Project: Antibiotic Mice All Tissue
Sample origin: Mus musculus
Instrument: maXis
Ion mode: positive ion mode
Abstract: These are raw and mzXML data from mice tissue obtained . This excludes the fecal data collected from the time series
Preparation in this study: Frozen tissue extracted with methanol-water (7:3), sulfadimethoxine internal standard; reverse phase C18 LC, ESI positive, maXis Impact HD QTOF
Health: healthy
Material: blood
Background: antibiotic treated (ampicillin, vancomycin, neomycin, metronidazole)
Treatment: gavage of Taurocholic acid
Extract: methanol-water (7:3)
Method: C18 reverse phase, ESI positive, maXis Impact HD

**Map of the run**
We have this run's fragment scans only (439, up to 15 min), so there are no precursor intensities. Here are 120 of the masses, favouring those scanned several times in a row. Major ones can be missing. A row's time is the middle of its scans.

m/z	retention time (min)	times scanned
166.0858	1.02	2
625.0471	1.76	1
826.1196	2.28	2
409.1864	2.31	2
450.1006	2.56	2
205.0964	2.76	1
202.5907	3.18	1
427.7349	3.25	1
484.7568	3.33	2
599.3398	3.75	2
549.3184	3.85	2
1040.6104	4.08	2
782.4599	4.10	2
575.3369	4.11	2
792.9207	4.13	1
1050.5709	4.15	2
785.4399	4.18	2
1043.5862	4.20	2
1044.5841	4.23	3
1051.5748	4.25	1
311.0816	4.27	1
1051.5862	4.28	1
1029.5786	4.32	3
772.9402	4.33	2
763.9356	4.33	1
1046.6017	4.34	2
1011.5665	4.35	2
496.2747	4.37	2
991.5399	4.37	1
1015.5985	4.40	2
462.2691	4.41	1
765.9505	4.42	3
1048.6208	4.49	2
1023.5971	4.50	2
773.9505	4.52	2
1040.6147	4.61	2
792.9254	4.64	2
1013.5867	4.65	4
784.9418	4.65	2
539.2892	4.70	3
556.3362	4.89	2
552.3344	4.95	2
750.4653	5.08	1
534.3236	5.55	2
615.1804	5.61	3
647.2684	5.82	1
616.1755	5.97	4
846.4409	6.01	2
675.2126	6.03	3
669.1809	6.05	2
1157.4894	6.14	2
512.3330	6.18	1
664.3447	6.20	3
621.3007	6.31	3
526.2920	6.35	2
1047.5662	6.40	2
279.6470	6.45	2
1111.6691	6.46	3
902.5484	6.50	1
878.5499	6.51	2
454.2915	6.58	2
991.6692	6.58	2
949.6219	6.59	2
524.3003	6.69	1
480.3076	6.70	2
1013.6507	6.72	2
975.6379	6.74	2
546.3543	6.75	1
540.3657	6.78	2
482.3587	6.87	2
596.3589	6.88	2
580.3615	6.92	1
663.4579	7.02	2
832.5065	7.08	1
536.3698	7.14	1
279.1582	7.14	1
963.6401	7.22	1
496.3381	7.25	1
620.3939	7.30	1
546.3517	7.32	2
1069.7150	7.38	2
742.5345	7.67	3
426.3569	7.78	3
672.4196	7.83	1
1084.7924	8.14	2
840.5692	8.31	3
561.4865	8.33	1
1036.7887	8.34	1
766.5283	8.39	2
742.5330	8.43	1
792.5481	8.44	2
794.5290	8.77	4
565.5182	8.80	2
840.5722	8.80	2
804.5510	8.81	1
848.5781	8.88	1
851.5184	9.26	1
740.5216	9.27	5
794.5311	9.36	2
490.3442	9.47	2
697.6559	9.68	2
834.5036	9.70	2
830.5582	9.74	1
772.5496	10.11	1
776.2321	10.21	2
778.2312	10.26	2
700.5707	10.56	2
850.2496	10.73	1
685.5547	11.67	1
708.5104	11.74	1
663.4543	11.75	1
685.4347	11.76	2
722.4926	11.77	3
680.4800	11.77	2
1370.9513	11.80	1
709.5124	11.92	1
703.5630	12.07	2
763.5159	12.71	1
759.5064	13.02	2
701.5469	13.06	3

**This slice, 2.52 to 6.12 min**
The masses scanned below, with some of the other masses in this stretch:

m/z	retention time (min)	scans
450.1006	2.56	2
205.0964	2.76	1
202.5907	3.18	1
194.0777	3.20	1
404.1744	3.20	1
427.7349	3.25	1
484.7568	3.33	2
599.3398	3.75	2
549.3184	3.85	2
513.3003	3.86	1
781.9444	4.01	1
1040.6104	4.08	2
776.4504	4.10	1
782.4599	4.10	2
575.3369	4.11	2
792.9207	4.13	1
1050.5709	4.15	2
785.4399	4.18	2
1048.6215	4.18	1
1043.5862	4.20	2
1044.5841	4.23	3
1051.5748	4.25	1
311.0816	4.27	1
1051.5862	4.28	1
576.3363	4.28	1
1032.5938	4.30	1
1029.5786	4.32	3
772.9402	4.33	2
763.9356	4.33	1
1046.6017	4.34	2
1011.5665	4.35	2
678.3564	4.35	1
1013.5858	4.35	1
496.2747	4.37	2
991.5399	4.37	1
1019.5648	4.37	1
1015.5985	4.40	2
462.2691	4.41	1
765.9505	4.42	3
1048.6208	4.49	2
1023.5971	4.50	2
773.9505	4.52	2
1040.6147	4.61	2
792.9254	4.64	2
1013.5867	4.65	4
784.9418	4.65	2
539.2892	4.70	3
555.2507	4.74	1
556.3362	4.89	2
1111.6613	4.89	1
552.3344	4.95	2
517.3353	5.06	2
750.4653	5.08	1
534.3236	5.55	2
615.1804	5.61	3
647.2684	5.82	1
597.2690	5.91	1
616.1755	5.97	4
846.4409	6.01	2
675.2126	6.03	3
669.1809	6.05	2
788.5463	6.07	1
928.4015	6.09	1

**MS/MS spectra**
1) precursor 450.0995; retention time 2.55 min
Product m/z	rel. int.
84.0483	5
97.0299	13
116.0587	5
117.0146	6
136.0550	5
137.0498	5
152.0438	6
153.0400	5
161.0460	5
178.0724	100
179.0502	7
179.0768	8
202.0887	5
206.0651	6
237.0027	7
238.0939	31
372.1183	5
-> C14H21N5O10P+; most likely C14H20N5O10P as [M+H]+. No structure assigned. (p = 0.80).
Possible structures for C14H20N5O10P [M+H]+ (probability): COC(=O)C(C)Nc1nc2c(ncn2C2OC(COP(=O)(O)O)C(O)C2O)c(=O)[nH]1 (in silico), p=0.17; other, p=0.83
Peaks: 152.0438: C6H6N3O2+

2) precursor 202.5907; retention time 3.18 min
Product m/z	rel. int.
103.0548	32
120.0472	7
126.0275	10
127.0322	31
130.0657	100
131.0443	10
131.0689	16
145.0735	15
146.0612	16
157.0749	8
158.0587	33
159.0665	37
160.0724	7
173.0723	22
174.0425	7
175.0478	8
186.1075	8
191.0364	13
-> Unknown.

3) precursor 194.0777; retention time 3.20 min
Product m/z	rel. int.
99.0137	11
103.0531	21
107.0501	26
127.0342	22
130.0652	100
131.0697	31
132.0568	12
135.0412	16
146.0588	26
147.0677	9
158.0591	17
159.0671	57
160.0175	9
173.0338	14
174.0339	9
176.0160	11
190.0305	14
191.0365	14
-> No annotation.

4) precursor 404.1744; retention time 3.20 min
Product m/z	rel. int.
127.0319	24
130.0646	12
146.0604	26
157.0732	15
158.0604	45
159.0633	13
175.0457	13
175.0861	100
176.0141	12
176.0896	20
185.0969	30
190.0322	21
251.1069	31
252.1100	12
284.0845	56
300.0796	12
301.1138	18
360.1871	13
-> Losses from the precursor: CO2 to 360.1871.

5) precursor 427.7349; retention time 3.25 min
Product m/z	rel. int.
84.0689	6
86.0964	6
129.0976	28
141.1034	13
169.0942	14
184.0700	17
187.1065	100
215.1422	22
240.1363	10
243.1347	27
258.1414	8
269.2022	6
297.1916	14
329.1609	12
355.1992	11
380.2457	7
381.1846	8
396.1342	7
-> By mass alone: 141.1034 C7H13N2O+, 86.0964 C5H12N+.

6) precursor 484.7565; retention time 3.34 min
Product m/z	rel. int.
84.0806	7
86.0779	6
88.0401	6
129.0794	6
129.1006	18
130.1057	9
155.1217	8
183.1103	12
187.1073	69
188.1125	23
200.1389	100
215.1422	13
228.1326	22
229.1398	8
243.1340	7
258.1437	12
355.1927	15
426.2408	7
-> By mass alone: 88.0401 C3H6NO2+, 84.0806 C5H10N+.

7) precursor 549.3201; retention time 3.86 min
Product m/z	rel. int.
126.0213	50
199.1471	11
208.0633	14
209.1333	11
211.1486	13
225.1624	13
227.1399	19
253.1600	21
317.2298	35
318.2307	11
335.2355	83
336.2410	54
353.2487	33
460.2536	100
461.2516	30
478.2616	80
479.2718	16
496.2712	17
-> Ion formula probably C26H49N2O8S+. This ion alone may not settle the call. (p = 0.90).
Peaks: 126.0213: C2H8NO3S+; 199.1471: C15H19+; 208.0633: C7H14NO4S+; 211.1486: C16H19+; 225.1624: C17H21+; 227.1399: C11H19N2O3+; 317.2298: C17H33O5+; 460.2536: C26H38NO4S+; 478.2616: C26H40NO5S+; 496.2712: C26H42NO6S+ (2 H2O + NH3 lost)

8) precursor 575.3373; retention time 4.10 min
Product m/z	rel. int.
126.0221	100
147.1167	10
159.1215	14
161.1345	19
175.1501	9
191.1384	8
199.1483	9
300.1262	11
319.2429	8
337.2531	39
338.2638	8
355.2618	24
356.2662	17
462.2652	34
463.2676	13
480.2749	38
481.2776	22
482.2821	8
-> By mass alone: 147.1167 C11H15+. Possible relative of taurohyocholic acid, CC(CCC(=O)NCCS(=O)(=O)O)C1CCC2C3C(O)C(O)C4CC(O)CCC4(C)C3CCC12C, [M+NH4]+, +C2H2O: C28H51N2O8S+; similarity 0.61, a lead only.

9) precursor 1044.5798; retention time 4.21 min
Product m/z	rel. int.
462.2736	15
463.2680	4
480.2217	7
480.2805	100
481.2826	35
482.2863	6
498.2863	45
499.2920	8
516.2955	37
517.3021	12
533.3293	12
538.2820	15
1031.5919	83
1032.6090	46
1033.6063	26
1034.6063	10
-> Ion formula probably C52H90N3O14S2+. This ion alone may not settle the call. (p = 0.66)

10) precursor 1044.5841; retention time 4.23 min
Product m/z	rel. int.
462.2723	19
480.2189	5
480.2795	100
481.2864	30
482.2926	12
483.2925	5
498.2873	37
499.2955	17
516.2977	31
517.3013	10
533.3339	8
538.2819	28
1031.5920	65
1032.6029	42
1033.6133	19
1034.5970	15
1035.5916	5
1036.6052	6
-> C52H90N3O14S2+; most likely C26H43NO7S as [2M+NH4]+. No structure assigned. (p = 0.70) Class: Steroids and steroid derivatives. This ion alone may not settle the call.

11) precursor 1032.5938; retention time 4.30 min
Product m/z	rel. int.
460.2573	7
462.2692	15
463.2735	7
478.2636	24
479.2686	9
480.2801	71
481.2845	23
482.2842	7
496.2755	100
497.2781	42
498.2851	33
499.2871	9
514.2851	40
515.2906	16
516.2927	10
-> Ion formula C52H91N2O14S2+; adduct and structure open. The selected precursor is its M+1 isotope peak. (p = 0.95)

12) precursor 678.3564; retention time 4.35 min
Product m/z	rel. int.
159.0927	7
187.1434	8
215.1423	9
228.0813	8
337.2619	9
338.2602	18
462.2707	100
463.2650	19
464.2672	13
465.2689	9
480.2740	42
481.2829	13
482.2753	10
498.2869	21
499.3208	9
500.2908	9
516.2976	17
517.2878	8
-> Ion formula probably C32H56NO12S+. This scan alone may not settle the call. (p = 0.70).
Possible structures for C32H55NO12S [M+H]+ (probability): CC(CCC(=O)NCCS(=O)(=O)O)C1CCC2C3C(O)CC4CC(OC5OC(CO)C(O)C(O)C5O)CCC4(C)C3CC(O)C12C, p=0.34; other, p=0.66
Peaks: 215.1423: C15H19O+; 228.0813: C17H10N+; 462.2707: C22H40NO9+; 463.2650: C26H39O7+; 498.2869: C26H44NO6S+; 499.3208: C31H47O3S+; 500.2908: C22H46NO9S+; 516.2976: C26H46NO7S+

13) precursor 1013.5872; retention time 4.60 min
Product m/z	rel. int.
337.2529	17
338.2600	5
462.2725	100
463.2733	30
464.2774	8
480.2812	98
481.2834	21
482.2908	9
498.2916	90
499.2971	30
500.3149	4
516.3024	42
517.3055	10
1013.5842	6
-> Ion formula probably C52H89N2O13S2+. This ion alone may not settle the call. (p = 0.72)

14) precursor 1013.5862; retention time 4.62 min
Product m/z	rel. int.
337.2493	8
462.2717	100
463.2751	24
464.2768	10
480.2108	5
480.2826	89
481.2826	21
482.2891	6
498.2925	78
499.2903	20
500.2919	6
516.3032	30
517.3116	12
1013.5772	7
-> Ion formula probably C52H89N2O13S2+. This ion alone may not settle the call. (p = 0.58)

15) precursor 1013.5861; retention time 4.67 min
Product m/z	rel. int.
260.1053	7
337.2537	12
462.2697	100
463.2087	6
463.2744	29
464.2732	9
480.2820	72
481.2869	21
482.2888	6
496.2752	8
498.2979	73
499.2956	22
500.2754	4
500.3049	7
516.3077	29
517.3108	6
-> Ion formula probably C52H89N2O13S2+. This ion alone may not settle the call. (p = 0.63).
Peaks: 260.1053: C18H14NO+; 498.2979: C33H40NO3+; 516.3077: C33H42NO4+

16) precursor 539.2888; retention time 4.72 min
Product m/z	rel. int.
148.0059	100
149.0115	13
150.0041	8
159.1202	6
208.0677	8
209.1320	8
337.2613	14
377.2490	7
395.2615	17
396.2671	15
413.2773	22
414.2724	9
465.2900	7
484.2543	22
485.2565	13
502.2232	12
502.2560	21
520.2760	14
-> Ion formula probably C26H45NNaO7S+. The selected precursor is its M+1 isotope peak. (p = 0.51)

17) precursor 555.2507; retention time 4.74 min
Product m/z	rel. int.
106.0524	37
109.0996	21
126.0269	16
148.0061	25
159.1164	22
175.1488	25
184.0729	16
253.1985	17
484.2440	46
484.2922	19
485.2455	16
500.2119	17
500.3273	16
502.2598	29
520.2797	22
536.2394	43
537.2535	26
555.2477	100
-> No annotation.

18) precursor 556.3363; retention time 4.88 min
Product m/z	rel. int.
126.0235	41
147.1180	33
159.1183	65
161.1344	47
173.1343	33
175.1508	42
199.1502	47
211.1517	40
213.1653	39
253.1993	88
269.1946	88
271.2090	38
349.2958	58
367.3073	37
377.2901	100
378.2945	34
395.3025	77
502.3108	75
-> Unassigned.

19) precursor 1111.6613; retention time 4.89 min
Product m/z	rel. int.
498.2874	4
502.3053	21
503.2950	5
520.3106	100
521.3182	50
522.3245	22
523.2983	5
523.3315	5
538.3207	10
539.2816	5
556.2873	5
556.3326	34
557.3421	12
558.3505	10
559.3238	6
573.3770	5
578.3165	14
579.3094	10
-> Ion formula probably C58H99N2O14S2+. This ion alone may not settle the call. Some main peaks are unassigned, so the spectrum may be mixed.

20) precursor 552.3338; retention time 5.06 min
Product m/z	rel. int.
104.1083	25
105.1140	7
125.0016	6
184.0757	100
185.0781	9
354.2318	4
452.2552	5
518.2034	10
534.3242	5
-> A weak lead: LPC 18:2;O2, C26H50NO9P, [M+H]+. (p = 0.87).
Peaks: 104.1083: C5H14NO+; 452.2552: C24H39NO5P+

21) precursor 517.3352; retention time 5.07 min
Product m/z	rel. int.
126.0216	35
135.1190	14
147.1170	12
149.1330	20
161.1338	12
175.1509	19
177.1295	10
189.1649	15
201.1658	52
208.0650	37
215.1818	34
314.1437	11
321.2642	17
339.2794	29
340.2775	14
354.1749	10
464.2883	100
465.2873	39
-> By mass alone: 149.1330 C11H17+, 147.1170 C11H15+.

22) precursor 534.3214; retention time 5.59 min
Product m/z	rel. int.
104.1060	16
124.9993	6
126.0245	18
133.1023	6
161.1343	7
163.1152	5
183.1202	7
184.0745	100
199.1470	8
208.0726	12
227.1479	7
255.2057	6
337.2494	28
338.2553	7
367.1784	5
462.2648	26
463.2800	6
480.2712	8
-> A weak lead: PC 18:2, C26H48NO8P, [M+H]+. This scan alone may not settle the call. (p = 0.61).
Peaks: 104.1060: C5H14NO+; 124.9993: C2H6O4P+; 133.1023: C10H13+; 199.1470: C15H19+; 208.0726: C7H15NO4P+; 462.2648: C22H41NO7P+ (C4H8O lost); 463.2800: C23H44O7P+ (C3H5NO lost); 480.2712: C22H43NO8P+ (C4H6 lost)

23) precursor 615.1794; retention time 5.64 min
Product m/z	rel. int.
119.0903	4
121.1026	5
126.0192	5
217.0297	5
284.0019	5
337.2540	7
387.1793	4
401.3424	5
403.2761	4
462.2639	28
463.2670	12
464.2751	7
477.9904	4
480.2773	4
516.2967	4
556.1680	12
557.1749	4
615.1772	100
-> By mass alone: 126.0192 C5H4NO3+, 121.1026 C9H13+.

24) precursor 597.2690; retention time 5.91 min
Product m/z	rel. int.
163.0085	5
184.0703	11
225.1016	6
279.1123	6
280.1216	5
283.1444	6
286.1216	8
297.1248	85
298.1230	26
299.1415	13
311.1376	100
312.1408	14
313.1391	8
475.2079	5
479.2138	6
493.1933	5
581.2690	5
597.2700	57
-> C34H37N4O6+; most likely C34H36N4O6 as [M+H]+. No structure assigned. (p = 0.85). Class: Tetrapyrroles and derivatives.
Possible structures for C34H36N4O6 [M+H]+ (probability): C=CC1=C(C)C(C=c2[nH]c(=Cc3[nH]c(C=C4NC(=O)C(C)=C4C=C)c(C)c3CCC(=O)O)c(CCC(=O)OC)c2C)=NC1=O (in silico), p=0.05; C=CC1=C(C)C(C=c2[nH]c(=Cc3[nH]c(C=C4NC(=O)C(C)=C4C=C)c(C)c3CCC(=O)OC)c(CCC(=O)O)c2C)=NC1=O (in silico), p=0.05; other, p=0.90
Peaks: 225.1016: C14H13N2O+; 279.1123: C17H15N2O2+; 283.1444: C17H19N2O2+; 286.1216: C20H16NO+; 298.1230: C21H16NO+; 313.1391: C14H21N2O6+; 479.2138: C27H31N2O6+; 597.2700: C34H37N4O6+ (precursor)

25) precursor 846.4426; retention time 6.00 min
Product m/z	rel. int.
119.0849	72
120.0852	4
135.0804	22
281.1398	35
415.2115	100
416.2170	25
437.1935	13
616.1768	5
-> Ion formula probably C48H64NO12+. This ion alone may not settle the call. (p = 0.73).
Peaks: 119.0849: C9H11+; 135.0804: C9H11O+; 281.1398: C15H21O5+; 415.2115: C24H31O6+

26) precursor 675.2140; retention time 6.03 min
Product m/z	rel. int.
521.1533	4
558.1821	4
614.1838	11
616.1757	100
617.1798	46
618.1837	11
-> Ranked ion formulas (unconfirmed): C35H35N2O12+ 0.24; C30H35N4O14+ 0.13.

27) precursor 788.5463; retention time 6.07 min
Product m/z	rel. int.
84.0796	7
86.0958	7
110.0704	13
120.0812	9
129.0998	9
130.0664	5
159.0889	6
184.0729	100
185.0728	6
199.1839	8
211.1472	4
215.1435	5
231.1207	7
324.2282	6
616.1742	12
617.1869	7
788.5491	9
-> A weak lead: PS 36:2, C42H78NO10P, [M+H]+. This scan alone may not settle the call. (p = 0.52).
Peaks: 84.0796: C5H10N+; 86.0958: C5H12N+; 120.0812: C8H10N+; 130.0664: C9H8N+; 215.1435: C15H19O+; 231.1207: C11H19O5+; 324.2282: C15H35NO4P+; 788.5491: C42H79NO10P+ (precursor)

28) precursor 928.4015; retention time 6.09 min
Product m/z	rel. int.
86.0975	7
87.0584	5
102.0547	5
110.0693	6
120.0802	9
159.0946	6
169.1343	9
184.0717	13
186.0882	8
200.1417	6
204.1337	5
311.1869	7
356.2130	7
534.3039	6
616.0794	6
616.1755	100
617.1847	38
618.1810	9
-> By mass alone: 102.0547 C4H8NO2+, 86.0975 C5H12N+.

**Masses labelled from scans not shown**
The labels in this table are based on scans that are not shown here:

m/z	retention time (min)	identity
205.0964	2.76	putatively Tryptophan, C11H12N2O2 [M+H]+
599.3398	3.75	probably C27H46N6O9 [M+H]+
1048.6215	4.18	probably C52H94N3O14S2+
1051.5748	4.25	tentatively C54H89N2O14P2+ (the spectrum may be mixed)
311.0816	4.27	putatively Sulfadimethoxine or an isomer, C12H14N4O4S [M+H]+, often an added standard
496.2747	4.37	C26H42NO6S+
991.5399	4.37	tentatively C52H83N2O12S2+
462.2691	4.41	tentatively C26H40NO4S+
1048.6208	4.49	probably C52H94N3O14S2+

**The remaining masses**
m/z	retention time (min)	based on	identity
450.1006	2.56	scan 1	probably C14H20N5O10P [M+H]+
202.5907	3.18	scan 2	unlabelled
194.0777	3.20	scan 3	unlabelled
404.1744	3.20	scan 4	unlabelled
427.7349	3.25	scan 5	unlabelled
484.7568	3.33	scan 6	unlabelled
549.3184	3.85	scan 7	tentatively C26H49N2O8S+
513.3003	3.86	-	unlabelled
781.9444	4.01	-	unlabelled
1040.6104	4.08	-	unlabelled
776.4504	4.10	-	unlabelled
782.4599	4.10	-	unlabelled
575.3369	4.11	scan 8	unlabelled
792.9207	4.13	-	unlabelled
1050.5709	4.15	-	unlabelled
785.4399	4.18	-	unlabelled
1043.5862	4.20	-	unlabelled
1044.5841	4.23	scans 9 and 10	probably C26H43NO7S [2M+NH4]+
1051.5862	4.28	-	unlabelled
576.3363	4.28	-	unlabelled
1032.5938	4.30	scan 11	perhaps an isotope peak of C52H91N2O14S2+
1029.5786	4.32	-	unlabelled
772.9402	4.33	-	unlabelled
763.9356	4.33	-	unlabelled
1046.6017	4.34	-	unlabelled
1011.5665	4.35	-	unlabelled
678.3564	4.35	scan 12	tentatively C32H56NO12S+
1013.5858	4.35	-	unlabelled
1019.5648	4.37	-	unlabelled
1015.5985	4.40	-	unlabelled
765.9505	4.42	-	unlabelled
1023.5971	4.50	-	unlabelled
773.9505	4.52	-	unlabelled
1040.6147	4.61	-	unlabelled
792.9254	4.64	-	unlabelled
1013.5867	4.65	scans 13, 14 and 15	tentatively C52H89N2O13S2+
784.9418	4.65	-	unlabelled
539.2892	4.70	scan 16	perhaps an isotope peak of C26H45NNaO7S+
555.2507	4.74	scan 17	unlabelled
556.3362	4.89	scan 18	unlabelled
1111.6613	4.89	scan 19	tentatively C58H99N2O14S2+ (the spectrum may be mixed)
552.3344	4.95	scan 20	tentatively LPC 18:2;O2, C26H50NO9P [M+H]+
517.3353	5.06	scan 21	unlabelled
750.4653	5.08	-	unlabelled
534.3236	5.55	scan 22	tentatively PC 18:2, C26H48NO8P [M+H]+
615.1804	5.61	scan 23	unlabelled
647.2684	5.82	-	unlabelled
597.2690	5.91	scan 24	probably C34H36N4O6 [M+H]+
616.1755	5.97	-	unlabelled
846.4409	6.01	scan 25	tentatively C48H64NO12+
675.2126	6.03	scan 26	unlabelled
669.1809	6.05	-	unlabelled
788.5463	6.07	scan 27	tentatively PS 36:2, C42H78NO10P [M+H]+
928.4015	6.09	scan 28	unlabelled